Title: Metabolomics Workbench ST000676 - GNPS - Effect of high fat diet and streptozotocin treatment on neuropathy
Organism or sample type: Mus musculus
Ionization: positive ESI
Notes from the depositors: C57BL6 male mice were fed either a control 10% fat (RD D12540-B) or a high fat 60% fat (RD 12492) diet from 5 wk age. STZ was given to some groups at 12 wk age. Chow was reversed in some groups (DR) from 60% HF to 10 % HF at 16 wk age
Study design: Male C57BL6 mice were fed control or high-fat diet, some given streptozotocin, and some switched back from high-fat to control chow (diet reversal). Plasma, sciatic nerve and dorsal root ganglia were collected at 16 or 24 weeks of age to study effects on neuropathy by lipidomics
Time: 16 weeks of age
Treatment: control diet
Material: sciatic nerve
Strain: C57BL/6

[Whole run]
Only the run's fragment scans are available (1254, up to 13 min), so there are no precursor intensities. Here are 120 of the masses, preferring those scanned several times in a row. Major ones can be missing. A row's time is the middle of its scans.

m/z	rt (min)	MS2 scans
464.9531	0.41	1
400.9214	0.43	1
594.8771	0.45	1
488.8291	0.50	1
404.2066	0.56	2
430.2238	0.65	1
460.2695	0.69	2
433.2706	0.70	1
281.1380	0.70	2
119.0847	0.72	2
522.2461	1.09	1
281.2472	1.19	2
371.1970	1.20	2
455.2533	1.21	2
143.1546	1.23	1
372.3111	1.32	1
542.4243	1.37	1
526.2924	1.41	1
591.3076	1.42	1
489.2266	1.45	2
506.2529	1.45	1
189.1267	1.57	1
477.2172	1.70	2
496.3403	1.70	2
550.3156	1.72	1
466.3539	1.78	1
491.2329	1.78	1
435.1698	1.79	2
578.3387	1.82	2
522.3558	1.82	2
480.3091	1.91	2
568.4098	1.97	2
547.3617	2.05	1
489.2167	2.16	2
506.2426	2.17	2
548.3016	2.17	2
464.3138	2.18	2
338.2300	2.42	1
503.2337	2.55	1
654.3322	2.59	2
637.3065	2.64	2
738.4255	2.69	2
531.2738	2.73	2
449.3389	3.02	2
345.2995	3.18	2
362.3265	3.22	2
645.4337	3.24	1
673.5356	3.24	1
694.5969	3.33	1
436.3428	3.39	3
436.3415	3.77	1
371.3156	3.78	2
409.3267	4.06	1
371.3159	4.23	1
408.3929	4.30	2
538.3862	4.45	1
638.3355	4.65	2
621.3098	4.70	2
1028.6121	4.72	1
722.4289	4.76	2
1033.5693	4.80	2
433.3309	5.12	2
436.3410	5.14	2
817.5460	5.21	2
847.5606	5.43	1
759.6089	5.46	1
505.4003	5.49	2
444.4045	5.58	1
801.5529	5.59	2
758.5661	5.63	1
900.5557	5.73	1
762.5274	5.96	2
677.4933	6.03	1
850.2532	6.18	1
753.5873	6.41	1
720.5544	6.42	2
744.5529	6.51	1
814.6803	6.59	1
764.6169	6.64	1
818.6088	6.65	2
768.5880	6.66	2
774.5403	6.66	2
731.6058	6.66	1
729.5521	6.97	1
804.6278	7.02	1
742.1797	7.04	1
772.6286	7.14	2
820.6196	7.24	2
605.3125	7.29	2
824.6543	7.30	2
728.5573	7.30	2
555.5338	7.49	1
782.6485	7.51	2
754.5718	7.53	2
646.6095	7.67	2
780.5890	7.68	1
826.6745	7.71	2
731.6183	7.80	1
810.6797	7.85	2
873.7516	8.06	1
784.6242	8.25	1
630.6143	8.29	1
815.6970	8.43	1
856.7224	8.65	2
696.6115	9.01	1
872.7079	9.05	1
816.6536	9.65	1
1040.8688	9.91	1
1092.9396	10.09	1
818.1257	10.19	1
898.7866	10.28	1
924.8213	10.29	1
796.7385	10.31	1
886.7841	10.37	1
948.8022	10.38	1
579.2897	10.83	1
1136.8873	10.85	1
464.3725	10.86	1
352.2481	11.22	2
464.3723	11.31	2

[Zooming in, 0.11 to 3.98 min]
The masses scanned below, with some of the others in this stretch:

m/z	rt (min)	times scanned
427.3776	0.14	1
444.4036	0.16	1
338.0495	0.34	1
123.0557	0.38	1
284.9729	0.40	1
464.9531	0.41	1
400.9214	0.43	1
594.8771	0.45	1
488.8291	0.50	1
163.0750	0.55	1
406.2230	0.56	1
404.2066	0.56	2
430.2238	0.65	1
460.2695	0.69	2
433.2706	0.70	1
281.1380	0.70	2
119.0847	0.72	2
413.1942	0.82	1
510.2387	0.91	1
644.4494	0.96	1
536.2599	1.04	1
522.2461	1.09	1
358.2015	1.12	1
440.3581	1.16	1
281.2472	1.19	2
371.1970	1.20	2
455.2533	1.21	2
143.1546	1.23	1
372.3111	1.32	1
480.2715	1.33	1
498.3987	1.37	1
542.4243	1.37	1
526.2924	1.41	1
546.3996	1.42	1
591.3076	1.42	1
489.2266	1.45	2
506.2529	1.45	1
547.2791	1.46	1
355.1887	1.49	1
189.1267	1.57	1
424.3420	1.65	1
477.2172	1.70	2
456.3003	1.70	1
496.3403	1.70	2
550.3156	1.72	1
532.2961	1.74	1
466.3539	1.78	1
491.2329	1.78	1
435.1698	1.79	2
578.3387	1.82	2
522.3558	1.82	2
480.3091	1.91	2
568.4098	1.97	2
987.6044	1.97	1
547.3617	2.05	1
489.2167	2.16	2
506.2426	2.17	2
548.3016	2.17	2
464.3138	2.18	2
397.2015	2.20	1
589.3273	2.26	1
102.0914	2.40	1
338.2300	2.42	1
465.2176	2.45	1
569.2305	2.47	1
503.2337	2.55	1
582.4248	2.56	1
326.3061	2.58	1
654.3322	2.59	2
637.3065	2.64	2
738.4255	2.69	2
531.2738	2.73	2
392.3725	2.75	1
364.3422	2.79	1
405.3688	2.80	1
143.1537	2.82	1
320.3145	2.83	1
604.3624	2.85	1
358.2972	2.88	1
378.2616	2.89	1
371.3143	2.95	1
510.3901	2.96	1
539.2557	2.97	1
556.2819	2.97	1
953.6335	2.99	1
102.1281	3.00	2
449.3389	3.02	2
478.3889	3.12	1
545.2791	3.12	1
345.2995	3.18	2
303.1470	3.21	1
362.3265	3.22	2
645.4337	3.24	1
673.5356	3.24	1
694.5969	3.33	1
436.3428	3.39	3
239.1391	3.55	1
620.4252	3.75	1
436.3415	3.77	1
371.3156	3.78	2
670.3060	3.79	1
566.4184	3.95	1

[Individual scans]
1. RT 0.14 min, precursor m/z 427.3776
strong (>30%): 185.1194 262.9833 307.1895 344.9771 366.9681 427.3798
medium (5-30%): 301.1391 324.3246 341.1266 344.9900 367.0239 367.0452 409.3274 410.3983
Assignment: Tentative composition C26H51O4+. This ion alone may not settle the call.

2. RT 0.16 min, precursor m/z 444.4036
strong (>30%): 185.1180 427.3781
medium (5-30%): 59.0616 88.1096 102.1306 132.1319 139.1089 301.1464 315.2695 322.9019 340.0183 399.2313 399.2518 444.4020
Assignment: Mass differences fit NH3 to 427.3781. Tentative composition C26H54NO4+. Class: Fatty Acyls.
Chance of each structure for C26H50O4 [M+NH4]+:
Dioctyl sebacate, CCCCCCCCOC(=O)CCCCCCCCC(=O)OCCCCCCCC: 0.09
CCCCCCCCCCCCCCCC(=O)OC(CCCCCCCC)C(=O)O (in silico): 0.05
2-(acetyloxy)tetracosanoic acid, CCCCCCCCCCCCCCCCCCCCCCC(OC(C)=O)C(=O)O: 0.03
other: 0.83

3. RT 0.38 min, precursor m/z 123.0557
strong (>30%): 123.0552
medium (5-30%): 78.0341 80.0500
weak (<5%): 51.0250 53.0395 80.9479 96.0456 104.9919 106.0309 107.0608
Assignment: [M+H]+ of Nicotinamide (C6H6N2O); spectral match. NC(=O)c1cccnc1 Regioisomers cannot be ruled out by MS2.

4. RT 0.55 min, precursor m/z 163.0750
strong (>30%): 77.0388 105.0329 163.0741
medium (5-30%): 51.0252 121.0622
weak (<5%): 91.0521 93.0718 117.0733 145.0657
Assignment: Tentative composition C10H11O2+. May be an in-source fragment.

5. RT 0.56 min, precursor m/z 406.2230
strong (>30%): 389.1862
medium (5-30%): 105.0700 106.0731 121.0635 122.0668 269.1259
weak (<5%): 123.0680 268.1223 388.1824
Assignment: By mass alone: 105.0700 C8H9+. No formula scored well. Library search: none.

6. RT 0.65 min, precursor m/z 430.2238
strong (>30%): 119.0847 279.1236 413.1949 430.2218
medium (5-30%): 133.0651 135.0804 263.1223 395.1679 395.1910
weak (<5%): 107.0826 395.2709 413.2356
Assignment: C24H32NO6+; most likely C24H28O6 as [M+NH4]+. No structure assigned.

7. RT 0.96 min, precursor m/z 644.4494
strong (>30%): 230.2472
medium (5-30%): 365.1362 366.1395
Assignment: Ranked ion formulas (unconfirmed): C38H62NO7+, score 0.11. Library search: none.

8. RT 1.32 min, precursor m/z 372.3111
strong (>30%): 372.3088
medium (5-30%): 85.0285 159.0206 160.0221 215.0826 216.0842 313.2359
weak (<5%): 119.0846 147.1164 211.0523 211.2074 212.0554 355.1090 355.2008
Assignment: Mass differences fit C3H9N to 313.2359. Tentative composition C21H42NO4+. The call may need more than this one scan.

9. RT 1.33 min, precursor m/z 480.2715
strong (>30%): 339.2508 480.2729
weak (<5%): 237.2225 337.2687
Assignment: Ion formula C22H43NO8P+; adduct and structure open.

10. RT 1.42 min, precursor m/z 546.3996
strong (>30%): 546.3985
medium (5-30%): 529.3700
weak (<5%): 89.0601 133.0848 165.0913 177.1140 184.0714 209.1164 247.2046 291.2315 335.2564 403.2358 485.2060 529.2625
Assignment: C29H56NO8+; most likely C29H52O8 as [M+NH4]+. No structure assigned.
Chance of each structure for C29H52O8 [M+NH4]+:
CCCCCCC(C)(C)c1ccc(OCCOCCOCCOCCOCCOCCOCCO)cc1: 0.31
CCCCCCCCCc1ccc(OCCOCCOCCOCCOCCOCCOCCO)cc1: 0.15
CCC(C)CCC(CC)c1ccc(OCCOCCOCCOCCOCCOCCOCCO)cc1: 0.05
CC(C)CCCCCCc1ccc(OCCOCCOCCOCCOCCOCCOCCO)cc1: 0.04
other: 0.45

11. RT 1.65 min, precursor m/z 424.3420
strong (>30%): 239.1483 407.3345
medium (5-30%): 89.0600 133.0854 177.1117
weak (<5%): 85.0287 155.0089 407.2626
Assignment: Tentative composition C25H46NO4+. The call may need more than this one scan.

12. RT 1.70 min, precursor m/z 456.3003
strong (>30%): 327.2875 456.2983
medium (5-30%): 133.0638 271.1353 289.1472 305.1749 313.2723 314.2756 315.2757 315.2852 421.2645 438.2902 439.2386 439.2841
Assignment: Mass differences fit H2O to 438.2902, H2O + NH3 to 421.2645. No formula scored well. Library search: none.

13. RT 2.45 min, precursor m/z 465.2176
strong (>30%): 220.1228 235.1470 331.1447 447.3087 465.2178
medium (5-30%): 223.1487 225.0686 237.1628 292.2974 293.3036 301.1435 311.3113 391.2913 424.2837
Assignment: Ranked ion formulas (unconfirmed): C30H29N2O3+, score 0.26. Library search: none.

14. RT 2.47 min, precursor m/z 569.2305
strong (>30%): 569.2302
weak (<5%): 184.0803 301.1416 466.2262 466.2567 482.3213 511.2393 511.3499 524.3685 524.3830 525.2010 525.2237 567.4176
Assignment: Tentative composition C33H38KO6+. This ion alone may not settle the call.

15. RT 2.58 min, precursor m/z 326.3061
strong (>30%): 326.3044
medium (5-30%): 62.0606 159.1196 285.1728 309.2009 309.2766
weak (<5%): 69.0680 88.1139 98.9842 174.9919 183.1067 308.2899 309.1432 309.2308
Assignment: NAE 18:1, C20H39NO2, [M+H]+; N-acylethanolamine by its class-specific fragments. The chain is known only by its carbons and double bonds.

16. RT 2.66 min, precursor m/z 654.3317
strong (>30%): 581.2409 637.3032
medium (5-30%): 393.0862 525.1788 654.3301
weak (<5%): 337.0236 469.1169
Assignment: Mass differences fit NH3 to 637.3032. Tentatively CC(C)(C)c1ccc(OP2(=O)OCC3(CO2)COP(=O)(Oc2ccc(C(C)(C)C)cc2C(C)(C)C)OC3)c(C(C)(C)C)c1 (C33H50O8P2, [M+NH4]+).
Chance of each structure for C33H50O8P2 [M+NH4]+:
CC(C)(C)c1ccc(OP2(=O)OCC3(CO2)COP(=O)(Oc2ccc(C(C)(C)C)cc2C(C)(C)C)OC3)c(C(C)(C)C)c1: 0.63
other: 0.37

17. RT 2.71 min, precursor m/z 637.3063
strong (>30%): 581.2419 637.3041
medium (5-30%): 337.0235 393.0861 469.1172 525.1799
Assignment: Elutes with scan 16, and together they fit one molecule, C33H50O8P2, as [M+NH4]+ there and [M+H]+ here. So this ion is probably C33H51O8P2+.

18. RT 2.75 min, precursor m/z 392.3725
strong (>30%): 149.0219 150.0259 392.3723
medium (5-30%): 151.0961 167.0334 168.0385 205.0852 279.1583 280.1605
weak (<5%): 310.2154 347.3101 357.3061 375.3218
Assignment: Tentative composition C22H50NO4+. The call may need more than this one scan.

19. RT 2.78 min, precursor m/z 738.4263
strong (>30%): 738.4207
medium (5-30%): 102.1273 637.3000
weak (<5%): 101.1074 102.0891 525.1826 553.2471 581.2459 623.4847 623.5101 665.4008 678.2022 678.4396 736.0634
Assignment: By mass alone: 102.1273 C6H16N+, 101.1074 C5H13N2+. No formula scored well. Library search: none.

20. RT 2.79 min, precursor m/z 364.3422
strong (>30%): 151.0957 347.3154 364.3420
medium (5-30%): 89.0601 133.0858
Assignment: Mass differences fit NH3 to 347.3154. Likely 2-[2-(2-tetradecoxyethoxy)ethoxy]ethanol, CCCCCCCCCCCCCCOCCOCCOCCO or a close isomer (C20H42O4, [M+NH4]+).

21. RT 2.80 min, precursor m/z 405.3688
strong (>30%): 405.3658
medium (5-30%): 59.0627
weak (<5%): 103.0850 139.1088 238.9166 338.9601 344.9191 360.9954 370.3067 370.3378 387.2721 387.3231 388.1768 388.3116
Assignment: Ion formula C22H49N2O4+; adduct and structure open. This ion alone may not settle the call.

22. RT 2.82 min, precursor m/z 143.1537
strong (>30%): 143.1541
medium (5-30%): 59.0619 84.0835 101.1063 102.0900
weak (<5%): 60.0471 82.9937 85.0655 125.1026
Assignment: Mass differences fit C3H6 to 101.1063. By mass alone: 101.1063 C5H13N2+. No formula scored well. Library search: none.

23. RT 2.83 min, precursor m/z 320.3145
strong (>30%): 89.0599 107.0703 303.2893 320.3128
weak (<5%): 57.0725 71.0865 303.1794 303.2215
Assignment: Mass differences fit NH3 to 303.2893. Tentatively 2-(2-tetradecoxyethoxy)ethanol, CCCCCCCCCCCCCCOCCOCCO or a related isomer (C18H38O3, [M+NH4]+).

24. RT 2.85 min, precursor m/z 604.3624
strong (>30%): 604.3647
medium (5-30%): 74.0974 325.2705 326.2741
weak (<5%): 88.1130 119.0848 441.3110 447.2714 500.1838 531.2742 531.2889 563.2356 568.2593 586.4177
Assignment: By mass alone: 119.0848 C9H11+, 88.1130 C5H14N+, 74.0974 C4H12N+. No formula scored well. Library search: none.

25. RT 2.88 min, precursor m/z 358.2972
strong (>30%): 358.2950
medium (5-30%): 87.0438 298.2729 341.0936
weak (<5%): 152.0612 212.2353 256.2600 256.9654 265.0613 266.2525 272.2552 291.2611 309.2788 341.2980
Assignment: Ion formula C20H40NO4+; adduct and structure open.

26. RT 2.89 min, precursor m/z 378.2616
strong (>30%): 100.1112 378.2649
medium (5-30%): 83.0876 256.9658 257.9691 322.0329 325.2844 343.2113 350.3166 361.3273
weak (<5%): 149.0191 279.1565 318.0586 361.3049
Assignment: C22H36NO4+; most likely C22H35NO4 as [M+H]+. No structure assigned. A better scan would help confirm this.
Chance of each structure for C22H35NO4 [M+H]+:
CCCCCCCCOC(=O)c1ccccc1C(=O)OCCN(CC)CC: 0.13
other: 0.87

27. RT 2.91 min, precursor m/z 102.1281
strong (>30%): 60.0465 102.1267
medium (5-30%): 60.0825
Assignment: Tentative composition C6H16N+.

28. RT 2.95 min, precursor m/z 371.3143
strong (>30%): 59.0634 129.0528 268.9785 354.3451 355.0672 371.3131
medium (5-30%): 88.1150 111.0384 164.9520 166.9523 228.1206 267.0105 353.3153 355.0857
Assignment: Ion formula C22H43O4+; adduct and structure open. A better scan would help confirm this.

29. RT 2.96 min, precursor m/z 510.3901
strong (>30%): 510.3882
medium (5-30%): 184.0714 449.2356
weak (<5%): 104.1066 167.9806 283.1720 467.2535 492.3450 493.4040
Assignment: Ion formula C26H57NO6P+; adduct and structure open.

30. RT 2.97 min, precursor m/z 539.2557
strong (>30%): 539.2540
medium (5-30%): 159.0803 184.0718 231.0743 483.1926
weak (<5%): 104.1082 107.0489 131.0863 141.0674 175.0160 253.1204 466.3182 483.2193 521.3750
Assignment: Mass differences fit C4H8 to 483.1926. By mass alone: 131.0863 C10H11+. No formula scored well. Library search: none.

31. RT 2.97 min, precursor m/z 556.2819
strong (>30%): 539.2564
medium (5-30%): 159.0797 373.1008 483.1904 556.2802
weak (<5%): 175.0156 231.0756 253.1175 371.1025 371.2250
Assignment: Mass differences fit NH3 to 539.2564. Ranked ion formulas (unconfirmed): C30H42N3O5S+, score 0.29; C33H38N3O5+, score 0.13. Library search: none.

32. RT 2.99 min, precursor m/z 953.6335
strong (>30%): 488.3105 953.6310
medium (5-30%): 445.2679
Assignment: Likely the lipid LPE O-18:1 (C23H48NO6P, [2M+Na]+). This ion alone may not settle the call.

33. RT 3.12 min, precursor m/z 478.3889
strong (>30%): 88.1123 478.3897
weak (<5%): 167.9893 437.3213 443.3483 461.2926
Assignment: Ion formula C29H52NO4+; adduct and structure open.

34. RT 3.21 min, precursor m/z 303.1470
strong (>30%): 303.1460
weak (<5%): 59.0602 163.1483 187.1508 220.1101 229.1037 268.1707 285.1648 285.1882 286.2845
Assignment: By mass alone: 163.1483 C12H19+, 59.0602 C2H7N2+. No formula scored well. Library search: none.

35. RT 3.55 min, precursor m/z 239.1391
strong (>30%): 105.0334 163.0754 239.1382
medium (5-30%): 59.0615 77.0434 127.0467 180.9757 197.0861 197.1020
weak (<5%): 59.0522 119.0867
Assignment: Tentative composition C12H19N2O3+. This ion alone may not settle the call.

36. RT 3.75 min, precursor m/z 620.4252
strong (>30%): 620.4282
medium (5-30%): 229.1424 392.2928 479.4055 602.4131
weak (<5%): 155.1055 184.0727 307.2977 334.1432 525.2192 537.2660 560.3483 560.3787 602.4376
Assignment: Tentative composition C32H63NO8P+.

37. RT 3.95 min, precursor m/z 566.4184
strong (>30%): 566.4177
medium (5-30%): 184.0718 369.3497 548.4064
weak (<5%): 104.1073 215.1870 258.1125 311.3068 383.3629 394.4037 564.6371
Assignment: LPC 21:0, C29H60NO7P, [M+H]+; lysophosphatidylcholine by its class-specific fragments. Branching and the place of the chain on the backbone are not determined.

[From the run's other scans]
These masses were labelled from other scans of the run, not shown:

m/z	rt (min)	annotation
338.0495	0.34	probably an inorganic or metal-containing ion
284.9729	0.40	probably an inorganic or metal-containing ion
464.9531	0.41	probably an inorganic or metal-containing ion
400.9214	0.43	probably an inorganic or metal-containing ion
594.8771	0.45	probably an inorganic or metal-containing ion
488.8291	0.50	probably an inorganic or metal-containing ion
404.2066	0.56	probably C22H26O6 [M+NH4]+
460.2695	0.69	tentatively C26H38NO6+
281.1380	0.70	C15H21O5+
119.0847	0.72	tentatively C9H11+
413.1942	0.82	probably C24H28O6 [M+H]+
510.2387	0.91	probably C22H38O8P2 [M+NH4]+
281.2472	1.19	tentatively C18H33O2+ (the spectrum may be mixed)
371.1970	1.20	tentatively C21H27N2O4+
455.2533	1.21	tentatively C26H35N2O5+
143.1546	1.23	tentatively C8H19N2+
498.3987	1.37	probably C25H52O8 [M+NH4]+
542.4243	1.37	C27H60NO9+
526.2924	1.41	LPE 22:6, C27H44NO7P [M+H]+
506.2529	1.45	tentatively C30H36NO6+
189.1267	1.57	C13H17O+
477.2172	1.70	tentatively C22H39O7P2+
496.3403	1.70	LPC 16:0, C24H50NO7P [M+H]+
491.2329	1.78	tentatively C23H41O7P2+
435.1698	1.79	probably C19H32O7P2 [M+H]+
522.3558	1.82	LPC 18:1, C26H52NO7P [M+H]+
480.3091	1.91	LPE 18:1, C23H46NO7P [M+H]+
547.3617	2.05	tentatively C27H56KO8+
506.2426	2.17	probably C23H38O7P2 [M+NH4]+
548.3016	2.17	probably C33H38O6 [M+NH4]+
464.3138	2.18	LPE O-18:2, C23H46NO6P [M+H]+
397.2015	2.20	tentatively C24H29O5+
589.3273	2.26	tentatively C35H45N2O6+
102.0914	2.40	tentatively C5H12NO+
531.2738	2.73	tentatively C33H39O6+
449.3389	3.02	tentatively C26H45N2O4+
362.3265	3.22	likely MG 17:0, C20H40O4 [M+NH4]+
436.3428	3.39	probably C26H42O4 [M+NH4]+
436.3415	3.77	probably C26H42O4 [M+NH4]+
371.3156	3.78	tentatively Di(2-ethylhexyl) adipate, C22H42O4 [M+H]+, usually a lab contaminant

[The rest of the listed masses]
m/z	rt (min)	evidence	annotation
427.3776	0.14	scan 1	tentatively C26H51O4+
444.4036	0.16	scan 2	tentatively C26H54NO4+
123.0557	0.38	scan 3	putatively Nicotinamide, C6H6N2O [M+H]+
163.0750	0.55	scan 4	tentatively C10H11O2+
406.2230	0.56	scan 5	unassigned
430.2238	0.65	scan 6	probably C24H28O6 [M+NH4]+
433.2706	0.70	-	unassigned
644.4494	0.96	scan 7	unassigned
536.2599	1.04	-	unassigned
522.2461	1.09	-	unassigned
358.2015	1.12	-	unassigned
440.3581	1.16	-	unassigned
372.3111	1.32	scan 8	tentatively C21H42NO4+
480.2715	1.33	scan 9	C22H43NO8P+
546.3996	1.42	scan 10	probably C29H52O8 [M+NH4]+
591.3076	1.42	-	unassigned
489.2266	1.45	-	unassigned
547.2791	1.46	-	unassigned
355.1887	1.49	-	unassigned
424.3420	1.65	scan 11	tentatively C25H46NO4+
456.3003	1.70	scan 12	unassigned
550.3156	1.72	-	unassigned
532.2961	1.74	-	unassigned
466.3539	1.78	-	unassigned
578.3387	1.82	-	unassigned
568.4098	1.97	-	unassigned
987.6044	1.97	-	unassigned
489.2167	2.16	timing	probably [M+H]+ of the molecule that gives 506.2426 (C23H38O7P2)
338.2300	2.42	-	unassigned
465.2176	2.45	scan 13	unassigned
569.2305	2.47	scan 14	tentatively C33H38KO6+
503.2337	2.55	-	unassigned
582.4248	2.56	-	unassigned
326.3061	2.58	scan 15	NAE 18:1, C20H39NO2 [M+H]+
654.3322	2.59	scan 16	tentatively CC(C)(C)c1ccc(OP2(=O)OCC3(CO2)COP(=O)(Oc2ccc(C(C)(C)C)cc2C(C)(C)C)OC3)c(C(C)(C)C)c1, C33H50O8P2 [M+NH4]+, usually a lab contaminant
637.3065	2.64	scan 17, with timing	probably [M+H]+ of the molecule that gives 654.3322 (C33H50O8P2), usually a lab contaminant
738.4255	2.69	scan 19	unassigned
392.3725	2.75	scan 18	tentatively C22H50NO4+
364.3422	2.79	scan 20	likely 2-[2-(2-tetradecoxyethoxy)ethoxy]ethanol or an isomer, C20H42O4 [M+NH4]+, usually a lab contaminant
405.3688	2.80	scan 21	probably C22H49N2O4+
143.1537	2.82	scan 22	unassigned
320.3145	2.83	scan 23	tentatively 2-(2-tetradecoxyethoxy)ethanol or an isomer, C18H38O3 [M+NH4]+, usually a lab contaminant
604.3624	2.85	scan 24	unassigned
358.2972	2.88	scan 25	C20H40NO4+
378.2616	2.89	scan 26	probably C22H35NO4 [M+H]+
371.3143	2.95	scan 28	probably C22H43O4+
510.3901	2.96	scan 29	probably C26H57NO6P+
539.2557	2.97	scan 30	unassigned
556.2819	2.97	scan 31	unassigned
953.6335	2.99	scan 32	likely LPE O-18:1, C23H48NO6P [2M+Na]+
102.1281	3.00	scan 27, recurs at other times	tentatively C6H16N+ (perhaps background, or a peak's tail)
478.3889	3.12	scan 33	C29H52NO4+
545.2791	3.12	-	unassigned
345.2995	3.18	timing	probably [M+H]+ of the molecule that gives 362.3265 (likely MG 17:0)
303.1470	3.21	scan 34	unassigned
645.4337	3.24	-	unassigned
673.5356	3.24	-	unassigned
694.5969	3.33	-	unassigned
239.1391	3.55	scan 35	tentatively C12H19N2O3+
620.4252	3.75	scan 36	tentatively C32H63NO8P+
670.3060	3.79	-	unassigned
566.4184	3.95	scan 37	LPC 21:0, C29H60NO7P [M+H]+

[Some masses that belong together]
- At 2.17 min, 2 masses probably come from one molecule, C23H38O7P2: 506.2426 [M+NH4]+ and 489.2167 [M+H]+.
- At 2.59 min, 2 masses probably come from one molecule, tentatively CC(C)(C)c1ccc(OP2(=O)OCC3(CO2)COP(=O)(Oc2ccc(C(C)(C)C)cc2C(C)(C)C)OC3)c(C(C)(C)C)c1 (C33H50O8P2), usually a lab contaminant: 654.3322 [M+NH4]+ and 637.3065 [M+H]+.
- At 3.22 min, 2 masses probably come from one molecule, likely MG 17:0 (C20H40O4): 362.3265 [M+NH4]+ and 345.2995 [M+H]+.